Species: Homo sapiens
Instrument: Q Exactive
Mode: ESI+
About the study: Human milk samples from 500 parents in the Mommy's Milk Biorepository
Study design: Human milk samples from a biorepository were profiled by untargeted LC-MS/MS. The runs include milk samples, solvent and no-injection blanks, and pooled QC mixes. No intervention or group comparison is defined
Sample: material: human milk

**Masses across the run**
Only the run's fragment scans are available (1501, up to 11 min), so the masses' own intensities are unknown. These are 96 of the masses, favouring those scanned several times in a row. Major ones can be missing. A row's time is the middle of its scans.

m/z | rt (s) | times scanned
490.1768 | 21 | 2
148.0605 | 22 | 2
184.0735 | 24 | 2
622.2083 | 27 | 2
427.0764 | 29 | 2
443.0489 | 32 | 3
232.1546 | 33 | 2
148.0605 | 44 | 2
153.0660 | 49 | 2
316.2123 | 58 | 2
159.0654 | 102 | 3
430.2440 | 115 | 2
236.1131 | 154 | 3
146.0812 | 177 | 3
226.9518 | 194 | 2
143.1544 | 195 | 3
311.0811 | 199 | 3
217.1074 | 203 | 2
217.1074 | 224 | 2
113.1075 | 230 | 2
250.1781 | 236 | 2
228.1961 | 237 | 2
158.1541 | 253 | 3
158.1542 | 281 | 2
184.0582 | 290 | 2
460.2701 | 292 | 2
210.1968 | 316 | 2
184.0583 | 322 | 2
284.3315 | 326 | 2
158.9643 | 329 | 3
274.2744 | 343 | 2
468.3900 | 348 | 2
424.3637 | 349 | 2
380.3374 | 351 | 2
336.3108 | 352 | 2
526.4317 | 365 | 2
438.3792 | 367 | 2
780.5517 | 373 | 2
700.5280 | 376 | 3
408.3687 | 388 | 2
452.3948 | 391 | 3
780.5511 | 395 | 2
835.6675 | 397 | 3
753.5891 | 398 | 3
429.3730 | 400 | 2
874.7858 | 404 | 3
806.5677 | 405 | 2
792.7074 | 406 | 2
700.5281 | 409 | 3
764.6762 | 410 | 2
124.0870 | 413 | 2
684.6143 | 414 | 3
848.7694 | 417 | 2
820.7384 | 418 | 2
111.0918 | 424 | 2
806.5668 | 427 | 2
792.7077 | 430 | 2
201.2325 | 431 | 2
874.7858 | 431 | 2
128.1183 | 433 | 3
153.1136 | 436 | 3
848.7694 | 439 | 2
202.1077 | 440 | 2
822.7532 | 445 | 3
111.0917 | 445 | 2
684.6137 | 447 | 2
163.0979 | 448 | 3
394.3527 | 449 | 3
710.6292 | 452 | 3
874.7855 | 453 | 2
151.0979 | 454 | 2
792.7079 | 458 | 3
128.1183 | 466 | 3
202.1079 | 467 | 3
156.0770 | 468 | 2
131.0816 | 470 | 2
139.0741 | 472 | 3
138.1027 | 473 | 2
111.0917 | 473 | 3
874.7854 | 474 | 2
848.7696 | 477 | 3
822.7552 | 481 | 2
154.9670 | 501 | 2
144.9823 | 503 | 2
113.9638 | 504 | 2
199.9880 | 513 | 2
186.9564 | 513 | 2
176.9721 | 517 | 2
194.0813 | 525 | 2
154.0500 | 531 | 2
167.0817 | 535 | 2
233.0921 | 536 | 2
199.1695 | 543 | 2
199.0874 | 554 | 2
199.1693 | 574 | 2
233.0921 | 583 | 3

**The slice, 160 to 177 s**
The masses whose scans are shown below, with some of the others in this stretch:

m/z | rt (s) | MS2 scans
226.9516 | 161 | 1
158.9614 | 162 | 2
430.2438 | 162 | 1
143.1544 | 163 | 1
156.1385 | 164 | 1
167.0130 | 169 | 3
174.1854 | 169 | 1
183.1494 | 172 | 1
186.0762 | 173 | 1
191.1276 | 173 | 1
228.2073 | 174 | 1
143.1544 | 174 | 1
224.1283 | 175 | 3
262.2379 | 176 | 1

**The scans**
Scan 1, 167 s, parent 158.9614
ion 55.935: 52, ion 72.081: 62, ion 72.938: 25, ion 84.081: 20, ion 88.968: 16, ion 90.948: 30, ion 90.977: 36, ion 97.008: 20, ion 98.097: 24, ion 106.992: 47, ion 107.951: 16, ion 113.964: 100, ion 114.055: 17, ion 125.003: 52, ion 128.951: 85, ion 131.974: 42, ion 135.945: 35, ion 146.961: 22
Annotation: Reads as salt cluster ion. (p = 0.80)

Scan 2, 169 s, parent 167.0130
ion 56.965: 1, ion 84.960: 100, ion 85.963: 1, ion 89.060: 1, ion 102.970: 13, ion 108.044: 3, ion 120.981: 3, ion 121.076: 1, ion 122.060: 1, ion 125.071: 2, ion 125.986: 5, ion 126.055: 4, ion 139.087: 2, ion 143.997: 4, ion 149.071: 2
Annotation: Likely calcium adduct ion: CaC5H7N2O2+. (p = 0.65)

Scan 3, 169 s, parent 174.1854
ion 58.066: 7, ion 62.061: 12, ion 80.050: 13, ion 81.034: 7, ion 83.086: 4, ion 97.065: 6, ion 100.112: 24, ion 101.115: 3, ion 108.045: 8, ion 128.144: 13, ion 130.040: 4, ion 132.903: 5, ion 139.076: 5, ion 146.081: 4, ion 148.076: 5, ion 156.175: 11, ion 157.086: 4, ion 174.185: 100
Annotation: Likely formula C10H23NO ([M+H]+, ion C10H24NO+). (p = 0.90).
Peaks: 58.066 C3H8N+; 62.061 C2H8NO+; 83.086 C6H11+; 100.112 C6H14N+; 128.144 C8H18N+; 156.175 C10H22N+; 174.185 C10H24NO+ precursor

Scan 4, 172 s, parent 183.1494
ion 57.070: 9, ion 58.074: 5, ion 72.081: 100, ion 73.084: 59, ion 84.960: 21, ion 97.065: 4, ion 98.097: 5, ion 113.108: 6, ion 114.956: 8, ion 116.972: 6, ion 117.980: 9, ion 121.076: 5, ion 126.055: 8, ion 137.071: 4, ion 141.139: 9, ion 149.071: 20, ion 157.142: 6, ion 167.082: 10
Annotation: Ion formula probably C10H19N2O+. Much of the strong signal is not assigned to this ion.

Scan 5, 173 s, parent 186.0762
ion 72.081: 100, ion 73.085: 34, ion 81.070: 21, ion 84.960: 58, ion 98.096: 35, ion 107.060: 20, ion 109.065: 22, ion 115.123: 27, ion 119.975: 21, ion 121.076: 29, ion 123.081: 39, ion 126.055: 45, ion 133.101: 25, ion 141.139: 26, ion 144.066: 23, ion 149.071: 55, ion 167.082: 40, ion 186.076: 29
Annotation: The ion is C8H12NO4+. This ion alone may not settle the call.

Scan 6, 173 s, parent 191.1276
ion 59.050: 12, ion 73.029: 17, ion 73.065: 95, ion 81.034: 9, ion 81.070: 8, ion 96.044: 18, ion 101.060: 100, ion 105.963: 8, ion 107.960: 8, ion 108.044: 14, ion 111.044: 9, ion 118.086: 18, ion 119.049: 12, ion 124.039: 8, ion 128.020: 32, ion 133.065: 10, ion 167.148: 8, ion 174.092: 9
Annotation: Likely formula C9H18O4 ([M+H]+, ion C9H19O4+). (p = 0.73).
Peaks: 59.050 C3H7O+; 73.029 C3H5O2+; 73.065 C4H9O+; 81.034 C5H5O+; 81.070 C6H9+; 101.060 C5H9O2+; 111.044 C6H7O2+

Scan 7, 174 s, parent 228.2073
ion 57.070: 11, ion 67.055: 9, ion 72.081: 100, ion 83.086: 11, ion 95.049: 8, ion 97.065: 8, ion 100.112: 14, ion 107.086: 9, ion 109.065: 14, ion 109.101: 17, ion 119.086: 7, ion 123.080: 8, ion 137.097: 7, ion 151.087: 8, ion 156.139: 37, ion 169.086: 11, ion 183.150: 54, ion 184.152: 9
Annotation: The ion is C12H26N3O+. This scan alone may not settle the call. (p = 0.94).
Peaks: 57.070 C4H9+; 67.055 C5H7+; 72.081 C4H10N+; 83.086 C6H11+; 95.049 C6H7O+; 97.065 C6H9O+; 100.112 C6H14N+; 107.086 C8H11+; 109.065 C7H9O+; 109.101 C8H13+; 119.086 C9H11+; 123.080 C8H11O+; 156.139 C9H18NO+; 183.150 C10H19N2O+

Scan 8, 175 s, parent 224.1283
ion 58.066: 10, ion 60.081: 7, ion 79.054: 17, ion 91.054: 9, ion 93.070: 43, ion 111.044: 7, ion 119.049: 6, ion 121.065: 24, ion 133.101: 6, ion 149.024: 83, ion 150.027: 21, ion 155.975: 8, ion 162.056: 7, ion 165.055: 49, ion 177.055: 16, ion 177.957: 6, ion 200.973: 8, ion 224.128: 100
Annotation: Ion formula probably C12H18NO3+. (p = 0.55).
Peaks: 58.066 C3H8N+; 60.081 C3H10N+; 79.054 C6H7+; 91.054 C7H7+; 93.070 C7H9+; 111.044 C6H7O2+; 119.049 C8H7O+; 121.065 C8H9O+; 133.101 C10H13+; 162.056 C9H8NO2+; 165.055 C9H9O3+; 224.128 C12H18NO3+ precursor

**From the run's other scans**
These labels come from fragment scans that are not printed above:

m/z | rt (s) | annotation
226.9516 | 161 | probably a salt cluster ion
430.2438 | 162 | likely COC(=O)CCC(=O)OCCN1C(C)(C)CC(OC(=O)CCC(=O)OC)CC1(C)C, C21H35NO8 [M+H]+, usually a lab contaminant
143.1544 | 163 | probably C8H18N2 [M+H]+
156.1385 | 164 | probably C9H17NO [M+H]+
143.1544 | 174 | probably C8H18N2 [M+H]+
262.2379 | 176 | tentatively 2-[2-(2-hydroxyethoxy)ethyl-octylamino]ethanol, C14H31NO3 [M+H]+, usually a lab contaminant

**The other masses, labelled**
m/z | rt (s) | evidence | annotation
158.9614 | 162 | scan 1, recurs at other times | probably a salt cluster ion (perhaps background, or a peak's tail)
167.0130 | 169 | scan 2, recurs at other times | probably a calcium adduct ion (perhaps background, or a peak's tail)
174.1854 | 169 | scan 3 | probably C10H23NO [M+H]+
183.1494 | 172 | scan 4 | tentatively C10H19N2O+ (the spectrum may be mixed)
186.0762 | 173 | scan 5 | probably C8H12NO4+
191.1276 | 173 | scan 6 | probably C9H18O4 [M+H]+
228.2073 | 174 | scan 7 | probably C12H26N3O+
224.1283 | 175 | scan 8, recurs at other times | tentatively C12H18NO3+ (perhaps background, or a peak's tail)